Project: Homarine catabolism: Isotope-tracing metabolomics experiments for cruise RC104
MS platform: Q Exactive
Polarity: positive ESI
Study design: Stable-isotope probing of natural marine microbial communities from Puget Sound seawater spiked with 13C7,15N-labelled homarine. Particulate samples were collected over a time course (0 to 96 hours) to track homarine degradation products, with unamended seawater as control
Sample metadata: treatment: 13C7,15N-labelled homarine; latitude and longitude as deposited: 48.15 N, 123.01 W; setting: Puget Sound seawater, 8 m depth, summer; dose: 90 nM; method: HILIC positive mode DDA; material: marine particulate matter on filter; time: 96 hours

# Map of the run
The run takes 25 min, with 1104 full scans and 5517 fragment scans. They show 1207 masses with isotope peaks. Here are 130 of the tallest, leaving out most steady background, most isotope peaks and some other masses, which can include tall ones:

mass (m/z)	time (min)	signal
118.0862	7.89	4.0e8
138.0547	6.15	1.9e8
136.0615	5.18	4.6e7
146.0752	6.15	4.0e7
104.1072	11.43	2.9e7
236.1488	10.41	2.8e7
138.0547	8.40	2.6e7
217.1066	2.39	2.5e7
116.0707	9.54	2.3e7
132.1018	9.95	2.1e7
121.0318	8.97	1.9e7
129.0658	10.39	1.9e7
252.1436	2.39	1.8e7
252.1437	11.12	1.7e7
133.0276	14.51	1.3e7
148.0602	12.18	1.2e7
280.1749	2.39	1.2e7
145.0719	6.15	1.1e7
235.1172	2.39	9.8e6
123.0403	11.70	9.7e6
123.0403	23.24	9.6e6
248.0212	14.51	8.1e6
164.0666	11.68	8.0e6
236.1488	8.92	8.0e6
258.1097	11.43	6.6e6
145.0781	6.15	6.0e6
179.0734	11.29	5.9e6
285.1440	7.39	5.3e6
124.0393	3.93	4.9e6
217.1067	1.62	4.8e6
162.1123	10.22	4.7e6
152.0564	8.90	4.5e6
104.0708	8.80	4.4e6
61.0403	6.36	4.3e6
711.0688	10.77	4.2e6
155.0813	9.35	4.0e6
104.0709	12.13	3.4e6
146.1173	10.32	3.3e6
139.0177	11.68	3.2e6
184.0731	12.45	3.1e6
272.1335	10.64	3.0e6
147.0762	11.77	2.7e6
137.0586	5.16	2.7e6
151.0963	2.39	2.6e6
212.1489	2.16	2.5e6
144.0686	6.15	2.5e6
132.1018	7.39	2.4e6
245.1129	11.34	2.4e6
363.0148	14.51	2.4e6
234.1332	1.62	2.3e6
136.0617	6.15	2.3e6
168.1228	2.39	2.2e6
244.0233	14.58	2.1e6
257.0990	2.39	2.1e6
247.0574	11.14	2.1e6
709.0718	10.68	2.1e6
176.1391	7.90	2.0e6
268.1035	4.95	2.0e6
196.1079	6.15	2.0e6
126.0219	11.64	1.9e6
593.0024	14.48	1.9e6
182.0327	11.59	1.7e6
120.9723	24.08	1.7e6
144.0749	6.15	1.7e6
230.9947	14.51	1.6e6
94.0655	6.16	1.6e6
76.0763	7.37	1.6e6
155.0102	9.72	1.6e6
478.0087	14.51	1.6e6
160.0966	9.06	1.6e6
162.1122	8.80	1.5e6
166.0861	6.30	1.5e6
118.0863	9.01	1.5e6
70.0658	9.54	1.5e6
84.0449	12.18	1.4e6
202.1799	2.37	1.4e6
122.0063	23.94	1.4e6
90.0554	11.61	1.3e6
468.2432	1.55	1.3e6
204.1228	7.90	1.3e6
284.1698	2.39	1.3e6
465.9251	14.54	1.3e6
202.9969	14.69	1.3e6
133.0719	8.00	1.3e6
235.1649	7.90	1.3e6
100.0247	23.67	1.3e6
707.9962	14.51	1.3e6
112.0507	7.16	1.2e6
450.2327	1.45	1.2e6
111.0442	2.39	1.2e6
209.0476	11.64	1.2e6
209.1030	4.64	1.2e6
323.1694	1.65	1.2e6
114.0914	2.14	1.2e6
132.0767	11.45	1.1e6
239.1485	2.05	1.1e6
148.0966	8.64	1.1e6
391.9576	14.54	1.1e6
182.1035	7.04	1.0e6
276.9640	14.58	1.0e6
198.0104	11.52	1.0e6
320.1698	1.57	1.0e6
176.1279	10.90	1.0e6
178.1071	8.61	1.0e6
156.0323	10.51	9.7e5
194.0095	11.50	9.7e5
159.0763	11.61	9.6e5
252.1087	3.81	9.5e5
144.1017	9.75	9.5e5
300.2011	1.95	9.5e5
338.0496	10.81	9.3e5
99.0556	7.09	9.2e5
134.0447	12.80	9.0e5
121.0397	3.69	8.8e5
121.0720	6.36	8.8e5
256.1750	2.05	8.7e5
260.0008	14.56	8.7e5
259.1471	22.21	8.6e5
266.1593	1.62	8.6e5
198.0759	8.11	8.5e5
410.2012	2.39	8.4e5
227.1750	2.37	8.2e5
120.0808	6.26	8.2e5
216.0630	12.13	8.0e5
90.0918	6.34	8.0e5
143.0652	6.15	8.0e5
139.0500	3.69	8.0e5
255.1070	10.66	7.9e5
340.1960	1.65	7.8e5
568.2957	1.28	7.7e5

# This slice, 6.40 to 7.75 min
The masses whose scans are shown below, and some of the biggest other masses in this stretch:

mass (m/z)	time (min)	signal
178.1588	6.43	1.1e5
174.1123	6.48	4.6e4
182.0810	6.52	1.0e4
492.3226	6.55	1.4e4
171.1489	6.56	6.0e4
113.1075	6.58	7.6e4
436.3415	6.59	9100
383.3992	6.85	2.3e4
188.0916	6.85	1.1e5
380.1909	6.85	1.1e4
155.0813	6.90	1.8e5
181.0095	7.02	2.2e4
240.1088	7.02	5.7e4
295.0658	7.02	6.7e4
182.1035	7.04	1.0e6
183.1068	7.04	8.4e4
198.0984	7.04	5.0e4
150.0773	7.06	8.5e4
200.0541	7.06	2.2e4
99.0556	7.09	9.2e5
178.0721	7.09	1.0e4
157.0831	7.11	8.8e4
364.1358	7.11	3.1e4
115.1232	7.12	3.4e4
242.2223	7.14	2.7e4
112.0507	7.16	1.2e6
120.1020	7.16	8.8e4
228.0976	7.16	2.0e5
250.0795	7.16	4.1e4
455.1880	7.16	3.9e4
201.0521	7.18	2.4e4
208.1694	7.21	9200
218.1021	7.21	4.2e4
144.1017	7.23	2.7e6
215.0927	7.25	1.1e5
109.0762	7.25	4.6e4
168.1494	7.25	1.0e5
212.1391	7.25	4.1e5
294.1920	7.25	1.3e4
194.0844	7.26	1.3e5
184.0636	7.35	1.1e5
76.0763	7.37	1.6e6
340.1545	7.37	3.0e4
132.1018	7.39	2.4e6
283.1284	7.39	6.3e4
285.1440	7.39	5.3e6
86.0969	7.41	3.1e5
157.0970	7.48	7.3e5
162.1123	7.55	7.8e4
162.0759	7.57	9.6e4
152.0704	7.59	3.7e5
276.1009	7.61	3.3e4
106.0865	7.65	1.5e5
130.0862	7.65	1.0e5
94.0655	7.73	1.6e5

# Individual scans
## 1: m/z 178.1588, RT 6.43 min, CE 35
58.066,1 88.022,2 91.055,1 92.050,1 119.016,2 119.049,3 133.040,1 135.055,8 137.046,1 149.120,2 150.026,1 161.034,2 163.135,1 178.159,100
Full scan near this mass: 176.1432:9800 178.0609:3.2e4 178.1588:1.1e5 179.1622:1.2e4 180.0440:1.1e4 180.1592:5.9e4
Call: Tentative composition C12H20N+.

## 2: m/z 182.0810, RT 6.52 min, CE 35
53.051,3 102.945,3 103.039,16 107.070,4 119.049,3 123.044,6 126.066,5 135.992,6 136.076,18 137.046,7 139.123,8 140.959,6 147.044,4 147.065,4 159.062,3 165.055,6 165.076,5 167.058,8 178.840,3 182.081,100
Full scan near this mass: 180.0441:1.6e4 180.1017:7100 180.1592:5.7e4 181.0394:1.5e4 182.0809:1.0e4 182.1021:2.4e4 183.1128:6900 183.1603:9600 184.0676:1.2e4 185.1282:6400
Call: C9H12NO3+; most likely C9H11NO3 as [M+H]+. No structure assigned. Confidence 0.85. The spectrum may be mixed.
Peaks:
103.039 = C4H7O3+ loss of C5H5N
119.049 = C8H7O+ loss of CH5NO2
123.044 = C7H7O2+ loss of C2H5NO
136.076 = C8H10NO+ loss of CH2O2
147.044 = C9H7O2+ loss of H2O + NH3
165.055 = C9H9O3+ loss of NH3
167.058 = C8H9NO3+•
182.081 = C9H12NO3+ precursor
Structure candidates for C9H11NO3 [M+H]+, most likely first:
Tyrosine, NC(Cc1ccc(O)cc1)C(=O)O 0.33
o-Tyrosine, NC(Cc1ccccc1O)C(=O)O 0.08
not listed 0.59

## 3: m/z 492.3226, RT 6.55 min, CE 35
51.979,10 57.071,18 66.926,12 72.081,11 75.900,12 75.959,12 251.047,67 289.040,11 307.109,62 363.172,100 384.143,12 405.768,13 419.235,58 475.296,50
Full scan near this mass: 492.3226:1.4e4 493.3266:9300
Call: C28H47NO4P+; most likely C28H43O4P as [M+NH4]+. No structure assigned. Confidence 0.92. Class: Organic phosphoric acids and derivatives.
Peaks:
57.071 = C4H9+
251.047 = C12H12O4P+
363.172 = C20H28O4P+
419.235 = C24H36O4P+ loss of C4H11N
Structure candidates for C28H43O4P [M+NH4]+, most likely first:
bis(2,4-ditert-butylphenyl) hydrogen phosphate, CC(C)(C)c1ccc(OP(=O)(O)Oc2ccc(C(C)(C)C)cc2C(C)(C)C)c(C(C)(C)C)c1 0.53
bis(2,6-ditert-butylphenyl) hydrogen phosphate, CC(C)(C)c1cccc(C(C)(C)C)c1OP(=O)(O)Oc1c(C(C)(C)C)cccc1C(C)(C)C 0.04
bis(3,5-ditert-butylphenyl) hydrogen phosphate, CC(C)(C)c1cc(OP(=O)(O)Oc2cc(C(C)(C)C)cc(C(C)(C)C)c2)cc(C(C)(C)C)c1 0.03
not listed 0.40

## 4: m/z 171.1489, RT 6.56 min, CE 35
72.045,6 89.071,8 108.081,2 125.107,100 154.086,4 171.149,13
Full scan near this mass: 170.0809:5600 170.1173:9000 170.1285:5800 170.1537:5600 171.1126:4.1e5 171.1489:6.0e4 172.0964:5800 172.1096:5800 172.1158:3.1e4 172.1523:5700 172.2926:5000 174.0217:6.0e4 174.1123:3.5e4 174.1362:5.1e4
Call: C9H19N2O+; most likely C9H18N2O as [M+H]+. No structure assigned. Confidence 0.82. The spectrum may be mixed.
Peaks:
72.045 = C3H6NO+ loss of C6H13N
89.071 = C3H9N2O+ loss of C6H10
125.107 = C7H13N2+ loss of C2H6O
171.149 = C9H19N2O+ precursor

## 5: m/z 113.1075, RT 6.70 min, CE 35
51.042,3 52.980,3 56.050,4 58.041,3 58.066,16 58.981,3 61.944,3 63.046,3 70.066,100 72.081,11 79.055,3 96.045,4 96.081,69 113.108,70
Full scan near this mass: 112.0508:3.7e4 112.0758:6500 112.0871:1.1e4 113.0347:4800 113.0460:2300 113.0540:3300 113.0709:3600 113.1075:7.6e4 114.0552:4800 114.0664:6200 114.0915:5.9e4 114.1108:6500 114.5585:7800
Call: C6H13N2+; most likely C6H12N2 as [M+H]+. No structure assigned. Confidence 0.96.
Peaks:
58.066 = C3H8N+ loss of C3H5N
70.066 = C4H8N+ loss of C2H5N
72.081 = C4H10N+ loss of C2H3N
96.081 = C6H10N+ loss of NH3
113.108 = C6H13N2+ precursor

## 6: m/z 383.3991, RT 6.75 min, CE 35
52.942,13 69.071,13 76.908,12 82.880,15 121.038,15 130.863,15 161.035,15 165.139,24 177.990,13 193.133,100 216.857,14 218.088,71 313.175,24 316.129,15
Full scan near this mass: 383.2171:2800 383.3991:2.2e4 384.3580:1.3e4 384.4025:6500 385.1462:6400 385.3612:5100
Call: Low-mass fragments fit 165.139 C10H17N2+, 69.071 C5H9+. Formula: undetermined. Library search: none.

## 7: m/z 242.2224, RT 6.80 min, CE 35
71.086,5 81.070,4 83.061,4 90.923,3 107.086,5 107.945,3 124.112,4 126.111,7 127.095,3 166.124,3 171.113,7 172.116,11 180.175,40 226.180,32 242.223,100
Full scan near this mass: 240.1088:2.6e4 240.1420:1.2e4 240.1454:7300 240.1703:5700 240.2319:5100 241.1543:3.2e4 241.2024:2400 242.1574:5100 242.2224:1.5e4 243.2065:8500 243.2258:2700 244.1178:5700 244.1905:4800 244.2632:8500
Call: Low-mass fragments fit 124.112 C8H14N+, 83.061 C4H7N2+, 81.070 C6H9+. Formula: undetermined. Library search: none.

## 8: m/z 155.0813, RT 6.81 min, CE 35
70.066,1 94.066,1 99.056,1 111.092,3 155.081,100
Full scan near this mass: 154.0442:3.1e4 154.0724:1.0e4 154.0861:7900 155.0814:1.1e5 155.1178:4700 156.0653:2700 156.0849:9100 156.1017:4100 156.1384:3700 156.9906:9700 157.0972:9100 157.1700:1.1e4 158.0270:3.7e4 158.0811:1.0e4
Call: C7H11N2O2+; most likely C7H10N2O2 as [M+H]+. No structure assigned. Confidence 0.96.
Peaks:
70.066 = C4H8N+ loss of C3H3NO2
94.066 = C6H8N+ loss of CH3NO2
99.056 = C4H7N2O+ loss of C3H4O
111.092 = C6H11N2+ loss of CO2
155.081 = C7H11N2O2+ precursor

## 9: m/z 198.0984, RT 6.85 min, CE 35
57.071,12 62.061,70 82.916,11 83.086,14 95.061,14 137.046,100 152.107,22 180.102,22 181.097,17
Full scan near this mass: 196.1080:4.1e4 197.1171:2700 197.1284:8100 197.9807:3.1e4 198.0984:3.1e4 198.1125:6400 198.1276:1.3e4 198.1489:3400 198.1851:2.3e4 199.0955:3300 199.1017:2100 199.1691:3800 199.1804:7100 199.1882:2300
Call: Low-mass fragments fit 152.107 C9H14NO+, 137.046 C5H5N4O+, 95.061 C5H7N2+. Formula: undetermined. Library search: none. The spectrum may be mixed.

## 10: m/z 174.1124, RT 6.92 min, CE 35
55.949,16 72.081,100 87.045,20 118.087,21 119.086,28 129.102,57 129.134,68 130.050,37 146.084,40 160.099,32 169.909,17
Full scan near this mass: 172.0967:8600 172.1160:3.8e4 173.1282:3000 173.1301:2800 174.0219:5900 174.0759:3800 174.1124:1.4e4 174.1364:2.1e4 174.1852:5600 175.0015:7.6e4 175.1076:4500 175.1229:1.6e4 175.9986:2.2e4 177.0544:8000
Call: Tentative composition C8H16NO3+. Much of the strong signal is not assigned to this ion. The spectrum may be mixed.

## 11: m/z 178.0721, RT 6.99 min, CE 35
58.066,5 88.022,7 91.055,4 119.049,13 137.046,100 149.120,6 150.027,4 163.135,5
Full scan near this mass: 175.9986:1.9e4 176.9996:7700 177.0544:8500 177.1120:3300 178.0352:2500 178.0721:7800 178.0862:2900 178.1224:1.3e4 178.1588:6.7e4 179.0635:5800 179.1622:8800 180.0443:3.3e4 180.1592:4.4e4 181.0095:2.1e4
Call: Tentative composition C7H8N5O+. Confidence 0.65. The spectrum may be mixed.
Peaks:
137.046 = C5H5N4O+ loss of C2H3N

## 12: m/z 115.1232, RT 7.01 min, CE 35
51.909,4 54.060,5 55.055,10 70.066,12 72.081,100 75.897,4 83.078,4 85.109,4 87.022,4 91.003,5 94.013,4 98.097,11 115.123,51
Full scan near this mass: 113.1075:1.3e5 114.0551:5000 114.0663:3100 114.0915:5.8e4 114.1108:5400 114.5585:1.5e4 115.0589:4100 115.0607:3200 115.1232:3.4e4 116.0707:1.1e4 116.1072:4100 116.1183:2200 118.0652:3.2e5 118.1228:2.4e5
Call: C6H15N2+; most likely C6H14N2 as [M+H]+. No structure assigned. Confidence 0.72.
Peaks:
55.055 = C4H7+ loss of C2H8N2
70.066 = C4H8N+ loss of C2H7N
72.081 = C4H10N+ loss of C2H5N
98.097 = C6H12N+ loss of NH3
115.123 = C6H15N2+ precursor
Structure candidates for C6H14N2 [M+H]+, most likely first:
2,4,5-trimethylimidazolidine, CC1NC(C)C(C)N1 0.05
2-methyl-1,3-diazepane, CC1NCCCCN1 0.04
N'-ethenylbutane-1,4-diamine, C=CNCCCCN 0.04
2-(aziridin-1-yl)-2-methylpropan-1-amine, CC(C)(CN)N1CC1 0.03
not listed 0.84

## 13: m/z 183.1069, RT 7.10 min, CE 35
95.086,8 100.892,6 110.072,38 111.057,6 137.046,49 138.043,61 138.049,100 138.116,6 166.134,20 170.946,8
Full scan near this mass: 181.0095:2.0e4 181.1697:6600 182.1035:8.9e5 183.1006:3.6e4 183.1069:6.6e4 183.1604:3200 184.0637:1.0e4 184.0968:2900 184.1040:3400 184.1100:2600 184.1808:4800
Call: Tentative composition C7H12N5O+. The selected precursor is its M+1 isotope peak.

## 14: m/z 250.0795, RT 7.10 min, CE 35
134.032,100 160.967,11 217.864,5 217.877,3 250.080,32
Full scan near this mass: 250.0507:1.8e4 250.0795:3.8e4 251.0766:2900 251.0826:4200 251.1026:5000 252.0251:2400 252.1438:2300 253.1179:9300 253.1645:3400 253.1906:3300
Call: [M+Na]+ of C9H13N3O4; a weak lead is Deoxycytidine, N=c1ccn(C2CC(O)C(CO)O2)c(O)n1 or something close to it. Another ion of the same compound would help confirm this. Confidence 0.56.
Peaks:
134.032 = C4H5N3NaO+
250.080 = C9H13N3NaO4+ precursor

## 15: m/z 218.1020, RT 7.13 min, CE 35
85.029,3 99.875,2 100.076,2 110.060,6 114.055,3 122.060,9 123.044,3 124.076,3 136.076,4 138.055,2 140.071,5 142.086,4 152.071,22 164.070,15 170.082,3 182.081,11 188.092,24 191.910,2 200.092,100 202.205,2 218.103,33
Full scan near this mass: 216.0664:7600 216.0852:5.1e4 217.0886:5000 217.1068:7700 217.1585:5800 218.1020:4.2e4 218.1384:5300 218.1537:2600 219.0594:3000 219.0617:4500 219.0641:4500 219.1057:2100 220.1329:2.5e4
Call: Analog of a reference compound (CCCNC(C=O)C(O)C(O)C(O)CO); mass difference -4.0313, -H4. Formula C9H15NO5, [M+H]+. The scaffold is a hypothesis.
Peaks:
85.029 = C4H5O2+
100.076 = C5H10NO+
110.060 = C6H8NO+
122.060 = C7H8NO+
124.076 = C7H10NO+ loss of C2H6O4
136.076 = C8H10NO+
140.071 = C7H10NO2+ loss of C2H6O3
152.071 = C8H10NO2+
164.070 = C9H10NO2+ loss of 3 H2O
182.081 = C9H12NO3+ loss of 2 H2O
200.092 = C9H14NO4+ loss of H2O
218.103 = C9H16NO5+ precursor

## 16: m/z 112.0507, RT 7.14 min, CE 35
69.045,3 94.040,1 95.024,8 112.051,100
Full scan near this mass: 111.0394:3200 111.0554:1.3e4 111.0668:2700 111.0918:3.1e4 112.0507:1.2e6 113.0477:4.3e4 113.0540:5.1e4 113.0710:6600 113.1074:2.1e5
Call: Ion formula C4H6N3O+; adduct and structure open. Confidence 1.00. Class: Diazines. Possibly formed in the source.
Peaks:
69.045 = C3H5N2+ loss of HNCO
94.040 = C4H4N3+ loss of H2O
95.024 = C4H3N2O+ loss of NH3
112.051 = C4H6N3O+ precursor

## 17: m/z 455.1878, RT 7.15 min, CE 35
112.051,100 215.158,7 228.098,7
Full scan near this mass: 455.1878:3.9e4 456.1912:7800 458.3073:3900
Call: Ion formula C18H27N6O8+; adduct and structure open. Confidence 0.97.
Peaks:
112.051 = C4H6N3O+
228.098 = C9H14N3O4+

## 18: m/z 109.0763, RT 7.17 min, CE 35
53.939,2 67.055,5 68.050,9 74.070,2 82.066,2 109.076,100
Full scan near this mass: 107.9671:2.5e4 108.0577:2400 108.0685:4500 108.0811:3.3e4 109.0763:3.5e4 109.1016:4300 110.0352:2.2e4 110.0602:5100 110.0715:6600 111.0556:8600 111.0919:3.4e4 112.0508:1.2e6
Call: Tentative composition C6H9N2+. Confidence 0.52.
Peaks:
67.055 = C5H7+ loss of CH2N2
68.050 = C4H6N+ loss of C2H3N
82.066 = C5H8N+ loss of HCN
109.076 = C6H9N2+ precursor

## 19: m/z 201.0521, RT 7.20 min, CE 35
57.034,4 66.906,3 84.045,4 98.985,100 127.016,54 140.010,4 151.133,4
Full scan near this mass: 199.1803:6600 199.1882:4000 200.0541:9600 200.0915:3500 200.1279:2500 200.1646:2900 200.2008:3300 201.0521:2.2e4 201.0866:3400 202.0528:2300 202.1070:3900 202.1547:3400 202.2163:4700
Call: C5H14O6P+; most likely C5H13O6P as [M+H]+. No structure assigned. Confidence 0.99.
Peaks:
98.985 = H4O4P+
127.016 = C2H8O4P+ loss of C3H6O2
Structure candidates for C5H13O6P [M+H]+, most likely first:
2,3-dihydroxypropyl ethyl hydrogen phosphate, CCOP(=O)(O)OCC(O)CO 0.39
1,3-dihydroxypropan-2-yl ethyl hydrogen phosphate, CCOP(=O)(O)OC(CO)CO 0.19
not listed 0.42

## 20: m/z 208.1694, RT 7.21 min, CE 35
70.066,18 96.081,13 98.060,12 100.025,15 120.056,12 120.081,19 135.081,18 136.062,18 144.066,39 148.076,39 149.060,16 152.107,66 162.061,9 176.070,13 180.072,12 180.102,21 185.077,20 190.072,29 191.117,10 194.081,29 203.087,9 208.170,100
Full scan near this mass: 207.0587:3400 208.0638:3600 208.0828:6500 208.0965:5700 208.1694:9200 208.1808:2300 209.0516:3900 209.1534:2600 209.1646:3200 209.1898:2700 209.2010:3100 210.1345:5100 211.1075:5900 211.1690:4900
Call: Tentative composition C13H22NO+. The spectrum may be mixed.

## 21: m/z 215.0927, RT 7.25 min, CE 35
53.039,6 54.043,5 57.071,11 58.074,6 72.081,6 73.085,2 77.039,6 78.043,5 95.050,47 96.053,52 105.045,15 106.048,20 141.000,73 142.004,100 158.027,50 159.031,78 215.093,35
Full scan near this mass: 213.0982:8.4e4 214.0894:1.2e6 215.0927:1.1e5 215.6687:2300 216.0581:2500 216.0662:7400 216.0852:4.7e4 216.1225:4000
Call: Losses from the precursor: C4H8 to 159.031. Low-mass fragments fit 105.045 C6H5N2+, 95.050 C6H7O+, 77.039 C6H5+, 72.081 C4H10N+. Formula: undetermined. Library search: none.

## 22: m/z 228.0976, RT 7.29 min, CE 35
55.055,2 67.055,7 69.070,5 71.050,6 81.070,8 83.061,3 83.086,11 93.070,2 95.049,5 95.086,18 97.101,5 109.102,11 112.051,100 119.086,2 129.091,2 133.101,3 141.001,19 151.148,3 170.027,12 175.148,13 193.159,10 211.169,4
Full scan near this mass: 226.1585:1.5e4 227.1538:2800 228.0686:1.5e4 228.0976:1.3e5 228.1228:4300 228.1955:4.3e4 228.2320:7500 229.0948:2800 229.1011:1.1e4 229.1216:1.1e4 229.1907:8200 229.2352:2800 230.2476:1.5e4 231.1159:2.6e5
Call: Comes out with scan 14, and the two masses fit one molecule, C9H13N3O4, as [M+Na]+ there and [M+H]+ here. [M+H]+ of C9H13N3O4; a weak lead is Deoxycytidine, N=c1ccn(C2CC(O)C(CO)O2)c(O)n1 or something close to it. Confidence 0.60.
Peaks:
67.055 = C5H7+
69.070 = C5H9+
71.050 = C4H7O+
81.070 = C6H9+
83.086 = C6H11+
95.049 = C6H7O+
95.086 = C7H11+
97.101 = C7H13+
109.102 = C8H13+
112.051 = C4H6N3O+
Structure candidates for C9H13N3O4 [M+H]+, most likely first:
Deoxycytidine, N=c1ccn(C2CC(O)C(CO)O2)c(O)n1 0.36
CC1OC(n2ccc(N)nc2=O)C(O)C1O 0.04
Pentopyranine-C, N=c1ccn(C2OCC(O)CC2O)c(O)n1 0.03
not listed 0.57

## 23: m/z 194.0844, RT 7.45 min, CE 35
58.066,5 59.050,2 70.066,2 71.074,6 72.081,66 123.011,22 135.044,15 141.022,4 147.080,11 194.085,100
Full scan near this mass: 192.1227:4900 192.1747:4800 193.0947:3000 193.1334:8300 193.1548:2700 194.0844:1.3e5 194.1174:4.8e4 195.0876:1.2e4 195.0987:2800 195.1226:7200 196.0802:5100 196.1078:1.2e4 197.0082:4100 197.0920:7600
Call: Tentative composition C7H16NO3S+. Confidence 0.77.
Peaks:
58.066 = C3H8N+
72.081 = C4H10N+
123.011 = C3H7O3S+ loss of C4H9N
194.085 = C7H16NO3S+ precursor

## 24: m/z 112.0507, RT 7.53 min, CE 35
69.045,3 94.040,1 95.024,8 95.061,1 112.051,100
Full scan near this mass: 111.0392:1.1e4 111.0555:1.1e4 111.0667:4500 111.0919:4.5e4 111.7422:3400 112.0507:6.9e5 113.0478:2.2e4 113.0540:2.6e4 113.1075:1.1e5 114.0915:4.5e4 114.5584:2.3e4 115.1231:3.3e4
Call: Ion formula C4H6N3O+; adduct and structure open. Confidence 1.00. Class: Diazines. Possibly formed in the source.
Peaks:
69.045 = C3H5N2+ loss of HNCO
94.040 = C4H4N3+ loss of H2O
95.024 = C4H3N2O+ loss of NH3
112.051 = C4H6N3O+ precursor

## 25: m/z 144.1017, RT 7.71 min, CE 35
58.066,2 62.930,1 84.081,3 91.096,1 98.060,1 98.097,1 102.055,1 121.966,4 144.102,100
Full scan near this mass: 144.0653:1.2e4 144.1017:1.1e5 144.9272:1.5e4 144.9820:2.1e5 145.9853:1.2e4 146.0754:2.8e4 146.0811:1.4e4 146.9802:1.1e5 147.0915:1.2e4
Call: Ion formula C7H14NO2+; adduct and structure open. Confidence 0.97.
Peaks:
58.066 = C3H8N+ loss of C4H6O2
84.081 = C5H10N+ loss of C2H4O2
98.060 = C5H8NO+ loss of C2H6O
98.097 = C6H12N+ loss of CH2O2
102.055 = C4H8NO2+ loss of C3H6
144.102 = C7H14NO2+ precursor

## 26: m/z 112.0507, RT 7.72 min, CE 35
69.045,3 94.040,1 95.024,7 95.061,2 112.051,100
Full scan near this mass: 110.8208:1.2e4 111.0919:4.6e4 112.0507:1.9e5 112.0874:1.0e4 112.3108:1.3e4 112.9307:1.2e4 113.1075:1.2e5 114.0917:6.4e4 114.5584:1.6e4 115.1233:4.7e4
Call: Likely Cytosine, N=c1ccnc(O)[nH]1 (C4H5N3O, [M+H]+). Confidence 0.76.
Peaks:
69.045 = C3H5N2+ loss of HNCO
94.040 = C4H4N3+ loss of H2O
95.024 = C4H3N2O+ loss of NH3
112.051 = C4H6N3O+ precursor
Structure candidates for C4H5N3O [M+H]+, most likely first:
Cytosine, N=c1ccnc(O)[nH]1 0.76
not listed 0.24

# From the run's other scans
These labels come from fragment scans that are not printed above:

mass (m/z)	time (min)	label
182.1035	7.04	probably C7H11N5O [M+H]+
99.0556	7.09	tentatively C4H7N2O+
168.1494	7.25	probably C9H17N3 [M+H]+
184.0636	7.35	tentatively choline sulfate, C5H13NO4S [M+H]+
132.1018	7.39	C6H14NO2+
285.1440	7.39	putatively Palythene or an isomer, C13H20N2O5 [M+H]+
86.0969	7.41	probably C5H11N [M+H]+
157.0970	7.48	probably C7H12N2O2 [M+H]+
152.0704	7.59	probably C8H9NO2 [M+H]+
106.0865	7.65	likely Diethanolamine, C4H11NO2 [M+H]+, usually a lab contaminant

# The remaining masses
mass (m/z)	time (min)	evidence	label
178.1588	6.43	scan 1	tentatively C12H20N+
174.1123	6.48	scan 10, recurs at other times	tentatively C8H16NO3+ (the spectrum may be mixed) (perhaps background, or a peak's tail)
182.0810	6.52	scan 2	probably C9H11NO3 [M+H]+ (the spectrum may be mixed)
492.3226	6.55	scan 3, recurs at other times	probably C28H43O4P [M+NH4]+ (perhaps background, or a peak's tail)
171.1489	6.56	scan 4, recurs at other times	probably C9H18N2O [M+H]+ (the spectrum may be mixed) (perhaps background, or a peak's tail)
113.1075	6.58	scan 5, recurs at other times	probably C6H12N2 [M+H]+ (perhaps background, or a peak's tail)
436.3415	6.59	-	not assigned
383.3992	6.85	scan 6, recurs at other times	not assigned (perhaps background, or a peak's tail)
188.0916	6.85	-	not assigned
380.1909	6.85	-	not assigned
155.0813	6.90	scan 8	probably C7H10N2O2 [M+H]+
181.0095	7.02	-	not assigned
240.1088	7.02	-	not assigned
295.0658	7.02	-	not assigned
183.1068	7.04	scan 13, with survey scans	probably an isotope peak of 182.1035
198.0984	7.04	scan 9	not assigned
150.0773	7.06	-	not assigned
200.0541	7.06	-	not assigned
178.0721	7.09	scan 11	tentatively C7H8N5O+ (the spectrum may be mixed)
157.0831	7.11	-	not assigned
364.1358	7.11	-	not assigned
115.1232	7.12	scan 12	probably C6H14N2 [M+H]+
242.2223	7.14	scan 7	not assigned
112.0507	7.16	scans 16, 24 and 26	likely Cytosine, C4H5N3O [M+H]+
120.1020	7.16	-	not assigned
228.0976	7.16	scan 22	tentatively Deoxycytidine or an isomer, C9H13N3O4 [M+H]+
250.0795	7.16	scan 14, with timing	probably [M+Na]+ of the molecule that gives 228.0976 (tentatively Deoxycytidine or an isomer)
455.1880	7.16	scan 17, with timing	probably [2M+H]+ of the molecule that gives 228.0976 (tentatively Deoxycytidine or an isomer)
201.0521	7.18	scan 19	probably C5H13O6P [M+H]+
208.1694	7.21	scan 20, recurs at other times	tentatively C13H22NO+ (the spectrum may be mixed) (perhaps background, or a peak's tail)
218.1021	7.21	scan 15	probably C9H15NO5 [M+H]+
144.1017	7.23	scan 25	C7H14NO2+
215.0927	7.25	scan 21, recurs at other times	not assigned (perhaps background, or a peak's tail)
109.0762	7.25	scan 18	tentatively C6H9N2+
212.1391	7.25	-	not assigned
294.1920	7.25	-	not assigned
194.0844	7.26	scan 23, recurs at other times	tentatively C7H16NO3S+ (perhaps background, or a peak's tail)
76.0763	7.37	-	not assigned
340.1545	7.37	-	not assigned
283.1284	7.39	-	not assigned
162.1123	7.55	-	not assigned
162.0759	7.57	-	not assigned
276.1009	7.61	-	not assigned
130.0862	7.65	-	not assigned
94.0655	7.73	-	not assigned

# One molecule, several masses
- At 7.16 min, 3 masses probably come from one molecule, tentatively Deoxycytidine or an isomer (C9H13N3O4): 228.0976 [M+H]+, 250.0795 [M+Na]+ and 455.1880 [2M+H]+.